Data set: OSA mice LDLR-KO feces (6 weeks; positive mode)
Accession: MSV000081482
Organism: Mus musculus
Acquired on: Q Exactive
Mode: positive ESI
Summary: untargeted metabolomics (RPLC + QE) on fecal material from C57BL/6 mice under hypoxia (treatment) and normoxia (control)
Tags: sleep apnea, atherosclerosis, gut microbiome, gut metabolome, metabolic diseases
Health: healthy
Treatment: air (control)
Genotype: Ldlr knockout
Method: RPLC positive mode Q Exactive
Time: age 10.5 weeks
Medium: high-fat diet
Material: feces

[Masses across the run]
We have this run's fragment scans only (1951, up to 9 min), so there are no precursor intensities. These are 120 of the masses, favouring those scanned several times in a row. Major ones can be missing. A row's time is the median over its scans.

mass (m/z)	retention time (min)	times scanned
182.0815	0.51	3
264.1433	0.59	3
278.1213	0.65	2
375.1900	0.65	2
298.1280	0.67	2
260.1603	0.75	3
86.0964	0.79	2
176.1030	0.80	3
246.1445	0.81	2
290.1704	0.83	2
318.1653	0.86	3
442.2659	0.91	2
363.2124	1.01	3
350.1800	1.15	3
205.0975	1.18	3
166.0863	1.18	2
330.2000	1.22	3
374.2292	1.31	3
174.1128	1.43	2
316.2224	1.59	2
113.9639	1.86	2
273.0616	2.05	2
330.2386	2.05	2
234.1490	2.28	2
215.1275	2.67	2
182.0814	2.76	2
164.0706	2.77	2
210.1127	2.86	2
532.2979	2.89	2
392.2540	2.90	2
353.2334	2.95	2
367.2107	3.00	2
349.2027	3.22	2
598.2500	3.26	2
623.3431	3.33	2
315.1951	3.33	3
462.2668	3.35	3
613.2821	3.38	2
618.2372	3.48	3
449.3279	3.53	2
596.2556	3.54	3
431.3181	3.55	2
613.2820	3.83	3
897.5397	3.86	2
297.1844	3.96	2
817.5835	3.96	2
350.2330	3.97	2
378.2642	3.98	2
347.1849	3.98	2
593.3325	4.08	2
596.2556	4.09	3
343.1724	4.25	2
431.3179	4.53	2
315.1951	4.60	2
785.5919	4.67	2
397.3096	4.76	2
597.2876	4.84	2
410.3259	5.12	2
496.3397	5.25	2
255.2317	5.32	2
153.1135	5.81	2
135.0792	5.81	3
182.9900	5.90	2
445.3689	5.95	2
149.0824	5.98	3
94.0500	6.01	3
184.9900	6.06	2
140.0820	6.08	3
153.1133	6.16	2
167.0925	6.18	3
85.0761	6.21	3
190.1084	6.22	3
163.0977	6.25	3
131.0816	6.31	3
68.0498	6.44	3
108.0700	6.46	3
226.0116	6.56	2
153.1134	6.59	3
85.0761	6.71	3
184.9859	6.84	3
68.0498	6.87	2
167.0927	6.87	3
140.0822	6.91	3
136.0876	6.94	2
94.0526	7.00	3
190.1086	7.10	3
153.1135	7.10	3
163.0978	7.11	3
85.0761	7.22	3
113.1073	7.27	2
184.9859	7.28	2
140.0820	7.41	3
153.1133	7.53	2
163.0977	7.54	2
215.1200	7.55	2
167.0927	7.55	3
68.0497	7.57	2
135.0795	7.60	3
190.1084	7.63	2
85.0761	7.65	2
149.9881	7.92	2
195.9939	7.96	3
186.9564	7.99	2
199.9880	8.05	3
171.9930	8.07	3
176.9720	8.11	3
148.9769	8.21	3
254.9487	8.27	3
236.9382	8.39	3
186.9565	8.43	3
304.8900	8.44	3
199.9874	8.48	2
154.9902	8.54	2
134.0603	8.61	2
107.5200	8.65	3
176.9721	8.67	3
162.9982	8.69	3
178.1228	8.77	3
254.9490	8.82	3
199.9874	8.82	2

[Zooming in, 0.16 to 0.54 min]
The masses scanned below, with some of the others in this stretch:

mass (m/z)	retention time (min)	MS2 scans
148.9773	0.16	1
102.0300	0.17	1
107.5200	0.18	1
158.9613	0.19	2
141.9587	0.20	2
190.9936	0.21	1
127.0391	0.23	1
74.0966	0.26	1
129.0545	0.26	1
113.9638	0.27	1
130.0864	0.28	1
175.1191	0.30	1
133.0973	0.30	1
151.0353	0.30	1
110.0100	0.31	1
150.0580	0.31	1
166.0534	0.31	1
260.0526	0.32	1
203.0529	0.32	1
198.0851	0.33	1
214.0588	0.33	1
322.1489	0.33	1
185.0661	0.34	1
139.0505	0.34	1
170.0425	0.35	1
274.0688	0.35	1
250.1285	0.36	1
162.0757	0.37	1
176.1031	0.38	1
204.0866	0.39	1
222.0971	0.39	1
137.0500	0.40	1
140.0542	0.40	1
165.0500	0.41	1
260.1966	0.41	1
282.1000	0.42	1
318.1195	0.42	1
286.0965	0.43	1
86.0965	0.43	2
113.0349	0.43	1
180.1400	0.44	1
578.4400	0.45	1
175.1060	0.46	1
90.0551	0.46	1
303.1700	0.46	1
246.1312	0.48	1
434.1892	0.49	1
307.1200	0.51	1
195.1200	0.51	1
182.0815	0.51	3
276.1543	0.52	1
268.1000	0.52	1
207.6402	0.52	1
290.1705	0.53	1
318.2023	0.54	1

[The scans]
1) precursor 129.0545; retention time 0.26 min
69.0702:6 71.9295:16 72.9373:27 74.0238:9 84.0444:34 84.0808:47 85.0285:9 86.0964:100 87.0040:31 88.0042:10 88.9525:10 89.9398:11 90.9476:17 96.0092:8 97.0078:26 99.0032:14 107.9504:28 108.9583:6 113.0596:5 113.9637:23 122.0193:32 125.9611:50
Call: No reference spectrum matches. No formula scored well. Fragments with one fitting formula: 85.0285 C4H5O2+, 84.0444 C4H6NO+, 74.0238 C2H4NO2+, 69.0702 C5H9+.

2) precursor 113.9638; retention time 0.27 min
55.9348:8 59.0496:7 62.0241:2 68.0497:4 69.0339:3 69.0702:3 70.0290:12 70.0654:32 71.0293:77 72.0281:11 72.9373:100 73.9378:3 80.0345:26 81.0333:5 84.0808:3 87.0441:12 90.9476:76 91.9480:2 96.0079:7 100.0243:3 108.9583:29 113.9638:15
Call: Likely iron adduct ion: FeC2H4NO+. Estimated probability 0.97.

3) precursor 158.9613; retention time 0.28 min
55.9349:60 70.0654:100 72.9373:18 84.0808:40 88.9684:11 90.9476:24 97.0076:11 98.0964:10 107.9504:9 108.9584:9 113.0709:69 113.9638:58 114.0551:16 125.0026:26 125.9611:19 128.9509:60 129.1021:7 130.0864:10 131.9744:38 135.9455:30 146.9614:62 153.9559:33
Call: Likely salt cluster ion. This scan alone may not settle the call. Estimated probability 0.95.

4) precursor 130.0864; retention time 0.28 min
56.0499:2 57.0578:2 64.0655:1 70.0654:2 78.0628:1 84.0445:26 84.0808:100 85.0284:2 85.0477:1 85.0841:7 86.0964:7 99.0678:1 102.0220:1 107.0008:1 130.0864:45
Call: [M+H]+ of C6H11NO2; best candidate, uncertain: Pipecolic acid, O=C(O)C1CCCCN1. Estimated probability 0.69. Likely class: Carboxylic acids and derivatives.
Chance of each structure for C6H11NO2 [M+H]+:
  Pipecolic acid, O=C(O)C1CCCCN1 0.69
  other 0.31

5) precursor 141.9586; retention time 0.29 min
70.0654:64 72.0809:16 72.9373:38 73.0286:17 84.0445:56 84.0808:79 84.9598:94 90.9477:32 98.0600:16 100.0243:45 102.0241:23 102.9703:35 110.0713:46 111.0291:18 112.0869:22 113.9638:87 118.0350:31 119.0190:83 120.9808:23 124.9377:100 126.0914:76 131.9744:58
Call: Likely iron adduct ion: FeC3H4NO2+. This scan alone may not settle the call. Estimated probability 0.95.

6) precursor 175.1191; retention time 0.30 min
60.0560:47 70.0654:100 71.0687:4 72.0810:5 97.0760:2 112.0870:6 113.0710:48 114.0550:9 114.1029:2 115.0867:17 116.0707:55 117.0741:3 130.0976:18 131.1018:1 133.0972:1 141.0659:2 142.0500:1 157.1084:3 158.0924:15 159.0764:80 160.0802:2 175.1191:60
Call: Fragments: 130.0976 C5H12N3O+, 116.0707 C5H10NO2+, 113.0710 C5H9N2O+, 70.0654 C4H8N+. Likely Arginine, NC(N)=NCCCC(N)C(=O)O (C6H14N4O2, [M+H]+). Estimated probability 0.88. Likely class: Carboxylic acids and derivatives.
Chance of each structure for C6H14N4O2 [M+H]+:
  Arginine, NC(N)=NCCCC(N)C(=O)O 0.88
  other 0.12

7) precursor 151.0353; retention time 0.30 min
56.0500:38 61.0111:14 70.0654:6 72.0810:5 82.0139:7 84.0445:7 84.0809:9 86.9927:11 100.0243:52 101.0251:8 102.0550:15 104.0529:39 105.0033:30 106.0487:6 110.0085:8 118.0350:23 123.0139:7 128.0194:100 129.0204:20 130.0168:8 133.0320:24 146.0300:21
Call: Likely magnesium adduct ion: MgC5H7N2O2+. This scan alone may not settle the call. Estimated probability 0.77.

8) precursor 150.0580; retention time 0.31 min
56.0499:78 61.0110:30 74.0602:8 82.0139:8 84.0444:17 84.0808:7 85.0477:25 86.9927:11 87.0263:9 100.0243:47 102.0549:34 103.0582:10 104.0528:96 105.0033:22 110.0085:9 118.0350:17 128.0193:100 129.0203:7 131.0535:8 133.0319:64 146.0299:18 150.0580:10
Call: Fragments: 133.0319 C5H9O2S+, 104.0528 C4H10NS+, 102.0549 C4H8NO2+, 84.0444 C4H6NO+, 61.0110 C2H5S+, 56.0499 C3H6N+. Best structure, with high confidence: Methionine, CSCCC(N)C(=O)O (C5H11NO2S, [M+H]+). Estimated probability 0.92.
Chance of each structure for C5H11NO2S [M+H]+:
  Methionine, CSCCC(N)C(=O)O 0.92
  other 0.08

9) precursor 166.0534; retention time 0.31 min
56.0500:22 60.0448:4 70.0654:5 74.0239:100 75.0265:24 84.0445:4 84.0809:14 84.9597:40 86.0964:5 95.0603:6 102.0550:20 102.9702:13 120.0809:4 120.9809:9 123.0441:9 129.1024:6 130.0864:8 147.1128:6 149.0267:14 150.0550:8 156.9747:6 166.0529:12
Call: Assigned ions: 74.0239 C2H4NO2+, 56.0500 C3H6N+. Likely Methionine sulfoxide, C[S+]([O-])CCC(N)C(=O)O (C5H11NO3S, [M+H]+). Estimated probability 0.81. Likely class: Carboxylic acids and derivatives.
Chance of each structure for C5H11NO3S [M+H]+:
  Methionine sulfoxide, C[S+]([O-])CCC(N)C(=O)O 0.81
  other 0.19

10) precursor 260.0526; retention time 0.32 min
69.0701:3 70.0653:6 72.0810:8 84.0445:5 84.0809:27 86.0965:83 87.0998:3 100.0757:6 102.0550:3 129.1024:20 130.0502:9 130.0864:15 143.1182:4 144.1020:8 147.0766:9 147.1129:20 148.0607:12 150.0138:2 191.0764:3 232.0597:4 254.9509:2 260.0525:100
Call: Ion C8H15KNO6+, likely [M+K]+ of C8H15NO6; structure open. This ion alone may not settle the call. Estimated probability 0.70.

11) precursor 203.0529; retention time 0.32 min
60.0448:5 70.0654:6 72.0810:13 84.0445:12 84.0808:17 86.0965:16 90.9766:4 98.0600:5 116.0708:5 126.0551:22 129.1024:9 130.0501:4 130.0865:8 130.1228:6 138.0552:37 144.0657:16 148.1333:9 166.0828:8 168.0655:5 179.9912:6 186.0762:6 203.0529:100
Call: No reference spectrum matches. No formula scored well. Fragments with one fitting formula: 130.0501 C5H8NO3+, 84.0445 C4H6NO+, 60.0448 C2H6NO+.

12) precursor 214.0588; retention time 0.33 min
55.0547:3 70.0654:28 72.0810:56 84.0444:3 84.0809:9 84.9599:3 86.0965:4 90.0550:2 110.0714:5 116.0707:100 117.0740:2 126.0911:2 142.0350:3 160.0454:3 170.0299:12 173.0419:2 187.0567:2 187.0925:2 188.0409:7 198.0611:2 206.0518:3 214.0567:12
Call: Assigned ions: 116.0707 C5H10NO2+, 84.0809 C5H10N+, 72.0810 C4H10N+, 70.0654 C4H8N+. Likely Citrulline, NC(=O)NCCCC(N)C(=O)O (C6H13N3O3, [M+K]+). Estimated probability 0.84. Likely class: Carboxylic acids and derivatives.
Chance of each structure for C6H13N3O3 [M+K]+:
  Citrulline, NC(=O)NCCCC(N)C(=O)O 0.84
  other 0.16

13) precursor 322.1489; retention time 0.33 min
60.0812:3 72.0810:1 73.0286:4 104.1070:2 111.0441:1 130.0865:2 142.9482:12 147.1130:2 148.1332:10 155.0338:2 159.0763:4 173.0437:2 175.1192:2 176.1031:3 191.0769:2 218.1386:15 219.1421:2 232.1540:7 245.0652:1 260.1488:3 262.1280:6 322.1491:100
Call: Fragments: 218.1386 C10H20NO4+, 148.1332 C7H18NO2+. Tentative composition C13H24NO8+. Estimated probability 0.75.

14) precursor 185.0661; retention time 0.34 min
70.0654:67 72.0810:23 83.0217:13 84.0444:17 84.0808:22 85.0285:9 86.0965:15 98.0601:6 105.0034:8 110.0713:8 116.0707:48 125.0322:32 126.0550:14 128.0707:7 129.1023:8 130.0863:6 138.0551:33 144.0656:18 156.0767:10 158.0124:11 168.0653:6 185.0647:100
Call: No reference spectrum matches. No formula scored well. Fragments with one fitting formula: 116.0707 C5H10NO2+, 84.0444 C4H6NO+.

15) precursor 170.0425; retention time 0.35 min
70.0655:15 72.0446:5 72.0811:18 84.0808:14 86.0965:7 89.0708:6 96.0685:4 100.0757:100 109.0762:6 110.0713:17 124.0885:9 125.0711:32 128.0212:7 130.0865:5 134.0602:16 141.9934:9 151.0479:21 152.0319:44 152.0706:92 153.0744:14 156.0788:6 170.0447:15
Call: Tentative composition C5H9NNaO4+. Some main peaks are unassigned, so the spectrum may be mixed.

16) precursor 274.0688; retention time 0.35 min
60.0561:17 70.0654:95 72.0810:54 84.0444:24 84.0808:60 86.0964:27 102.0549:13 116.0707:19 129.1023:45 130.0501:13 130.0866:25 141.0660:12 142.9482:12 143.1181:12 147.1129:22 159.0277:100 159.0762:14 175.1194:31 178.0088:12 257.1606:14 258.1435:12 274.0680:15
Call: Tentative composition C9H17KNO6+. This ion alone may not settle the call. Estimated probability 0.57.

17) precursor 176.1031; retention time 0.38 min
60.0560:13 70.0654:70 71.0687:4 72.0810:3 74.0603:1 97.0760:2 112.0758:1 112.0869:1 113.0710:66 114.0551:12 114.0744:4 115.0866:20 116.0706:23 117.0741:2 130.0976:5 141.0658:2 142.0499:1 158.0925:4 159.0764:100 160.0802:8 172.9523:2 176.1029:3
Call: Appears at about the same time as scan 12, and together they fit one molecule, C6H13N3O3, as [M+K]+ there and [M+H]+ here. C6H13N3O3, seen as [M+H]+. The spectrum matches Citrulline, NC(=O)NCCCC(N)C(=O)O (MSI level 2). No standard was run, so an isomer is possible. Belongs to Organic acids and derivatives > Carboxylic acids and derivatives.

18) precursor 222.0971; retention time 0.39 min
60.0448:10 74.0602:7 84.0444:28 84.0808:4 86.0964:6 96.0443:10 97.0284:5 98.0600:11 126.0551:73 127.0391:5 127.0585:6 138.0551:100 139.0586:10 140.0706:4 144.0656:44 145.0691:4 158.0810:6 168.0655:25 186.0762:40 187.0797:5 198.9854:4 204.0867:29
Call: Elutes with scan 10, and the two masses fit one molecule, C8H15NO6, as [M+K]+ there and [M+H]+ here. Neutral formula C8H15NO6 ([M+H]+); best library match N-acetylglucosamine, SMILES OC1OC(CO)C(O)C(O)C1N=C(C)O. The spectrum does not separate it from N-Acetyl-D-Mannosamine (CC(=O)NC(C=O)C(O)C(O)C(O)CO).

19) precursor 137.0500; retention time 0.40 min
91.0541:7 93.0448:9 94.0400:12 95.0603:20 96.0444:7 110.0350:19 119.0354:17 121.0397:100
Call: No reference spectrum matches. No formula scored well.

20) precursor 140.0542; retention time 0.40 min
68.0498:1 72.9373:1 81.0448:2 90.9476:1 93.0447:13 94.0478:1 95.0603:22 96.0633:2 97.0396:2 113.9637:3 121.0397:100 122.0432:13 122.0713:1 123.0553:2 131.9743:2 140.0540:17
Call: [M+H]+ of C6H6N2O2; best candidate, uncertain: Urocanic acid, O=C(O)C=Cc1cnc[nH]1. What was isolated is the M+1 isotope of that ion. Estimated probability 0.65.

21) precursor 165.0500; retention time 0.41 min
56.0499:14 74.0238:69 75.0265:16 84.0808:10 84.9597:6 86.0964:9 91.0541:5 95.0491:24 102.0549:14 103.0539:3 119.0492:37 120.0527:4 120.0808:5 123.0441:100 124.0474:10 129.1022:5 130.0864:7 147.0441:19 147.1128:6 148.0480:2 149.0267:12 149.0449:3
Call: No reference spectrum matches. No formula scored well. Fragments with one fitting formula: 102.0549 C4H8NO2+, 74.0238 C2H4NO2+.

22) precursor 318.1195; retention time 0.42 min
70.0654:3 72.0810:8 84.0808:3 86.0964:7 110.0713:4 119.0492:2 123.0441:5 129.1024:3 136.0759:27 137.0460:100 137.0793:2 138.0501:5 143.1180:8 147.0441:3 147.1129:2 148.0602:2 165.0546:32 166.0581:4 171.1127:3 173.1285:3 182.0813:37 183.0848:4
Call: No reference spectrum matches. No formula scored well. Fragments with one fitting formula: 86.0964 C5H12N+, 72.0810 C4H10N+.

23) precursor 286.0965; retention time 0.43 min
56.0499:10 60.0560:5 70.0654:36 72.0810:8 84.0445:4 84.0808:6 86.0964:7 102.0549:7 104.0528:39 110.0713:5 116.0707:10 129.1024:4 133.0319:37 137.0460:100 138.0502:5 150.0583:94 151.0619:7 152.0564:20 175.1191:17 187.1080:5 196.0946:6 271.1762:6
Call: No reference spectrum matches. No formula scored well. Fragments with one fitting formula: 116.0707 C5H10NO2+, 102.0549 C4H8NO2+, 72.0810 C4H10N+, 70.0654 C4H8N+, 56.0499 C3H6N+.

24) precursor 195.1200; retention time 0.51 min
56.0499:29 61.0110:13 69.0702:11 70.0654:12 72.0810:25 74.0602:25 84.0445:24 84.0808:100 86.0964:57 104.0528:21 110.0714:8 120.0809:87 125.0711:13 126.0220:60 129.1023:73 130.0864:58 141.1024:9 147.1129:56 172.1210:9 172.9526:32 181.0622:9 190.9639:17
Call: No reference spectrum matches. No formula scored well. Fragments with one fitting formula: 86.0964 C5H12N+, 84.0808 C5H10N+, 84.0445 C4H6NO+, 74.0602 C3H8NO+, 72.0810 C4H10N+.

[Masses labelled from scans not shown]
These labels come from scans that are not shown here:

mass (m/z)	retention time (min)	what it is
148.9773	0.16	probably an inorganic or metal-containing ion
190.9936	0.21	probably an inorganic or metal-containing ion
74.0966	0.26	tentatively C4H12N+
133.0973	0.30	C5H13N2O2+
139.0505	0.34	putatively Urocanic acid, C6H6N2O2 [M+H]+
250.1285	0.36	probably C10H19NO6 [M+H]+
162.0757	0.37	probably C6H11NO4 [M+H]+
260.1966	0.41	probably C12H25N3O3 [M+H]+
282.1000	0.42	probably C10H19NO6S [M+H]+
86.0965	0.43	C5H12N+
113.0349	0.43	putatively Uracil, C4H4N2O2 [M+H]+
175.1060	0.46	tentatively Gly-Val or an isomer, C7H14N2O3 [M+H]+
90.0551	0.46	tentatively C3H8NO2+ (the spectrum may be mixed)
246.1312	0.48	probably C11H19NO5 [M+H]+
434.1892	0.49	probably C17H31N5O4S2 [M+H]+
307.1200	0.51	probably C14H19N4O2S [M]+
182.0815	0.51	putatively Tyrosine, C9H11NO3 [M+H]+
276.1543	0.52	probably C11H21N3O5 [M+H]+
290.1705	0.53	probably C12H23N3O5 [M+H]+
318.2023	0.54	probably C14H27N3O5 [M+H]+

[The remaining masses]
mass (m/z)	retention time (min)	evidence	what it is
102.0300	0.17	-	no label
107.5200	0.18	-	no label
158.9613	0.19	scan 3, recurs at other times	probably a salt cluster ion (perhaps background, or a peak's tail)
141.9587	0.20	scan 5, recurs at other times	probably an iron adduct ion (perhaps background, or a peak's tail)
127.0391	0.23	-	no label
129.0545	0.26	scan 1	no label
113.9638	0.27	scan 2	probably an iron adduct ion
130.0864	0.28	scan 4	tentatively Pipecolic acid, C6H11NO2 [M+H]+
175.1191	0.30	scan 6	likely Arginine, C6H14N4O2 [M+H]+
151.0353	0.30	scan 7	probably a magnesium adduct ion
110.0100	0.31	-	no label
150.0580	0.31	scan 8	Methionine, C5H11NO2S [M+H]+
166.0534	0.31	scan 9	likely Methionine sulfoxide, C5H11NO3S [M+H]+
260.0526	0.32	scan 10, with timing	probably [M+K]+ of the molecule that gives 222.0971 (putatively N-acetylglucosamine or an isomer)
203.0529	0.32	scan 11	no label
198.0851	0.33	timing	probably [M+Na]+ of the molecule that gives 176.1031 (putatively Citrulline)
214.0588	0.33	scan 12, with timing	probably [M+K]+ of the molecule that gives 176.1031 (putatively Citrulline)
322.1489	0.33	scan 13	tentatively C13H24NO8+
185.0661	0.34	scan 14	no label
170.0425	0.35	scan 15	tentatively C5H9NNaO4+ (the spectrum may be mixed)
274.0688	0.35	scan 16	tentatively C9H17KNO6+
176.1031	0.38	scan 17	putatively Citrulline, C6H13N3O3 [M+H]+
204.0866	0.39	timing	probably [M+H-H2O]+ of the molecule that gives 222.0971 (putatively N-acetylglucosamine or an isomer)
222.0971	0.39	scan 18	putatively N-acetylglucosamine or an isomer, C8H15NO6 [M+H]+
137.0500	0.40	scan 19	no label
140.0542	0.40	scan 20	perhaps an isotope peak of C6H7N2O2+
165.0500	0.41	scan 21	no label
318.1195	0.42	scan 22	no label
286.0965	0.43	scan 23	no label
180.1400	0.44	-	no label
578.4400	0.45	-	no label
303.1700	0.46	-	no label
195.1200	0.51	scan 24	no label
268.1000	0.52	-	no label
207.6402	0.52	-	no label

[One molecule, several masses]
- At 0.38 min, 3 masses probably come from one molecule, putatively Citrulline (C6H13N3O3): 176.1031 [M+H]+, 198.0851 [M+Na]+ and 214.0588 [M+K]+.
- At 0.39 min, 3 masses probably come from one molecule, putatively N-acetylglucosamine or an isomer (C8H15NO6): 222.0971 [M+H]+, 260.0526 [M+K]+ and 204.0866 [M+H-H2O]+.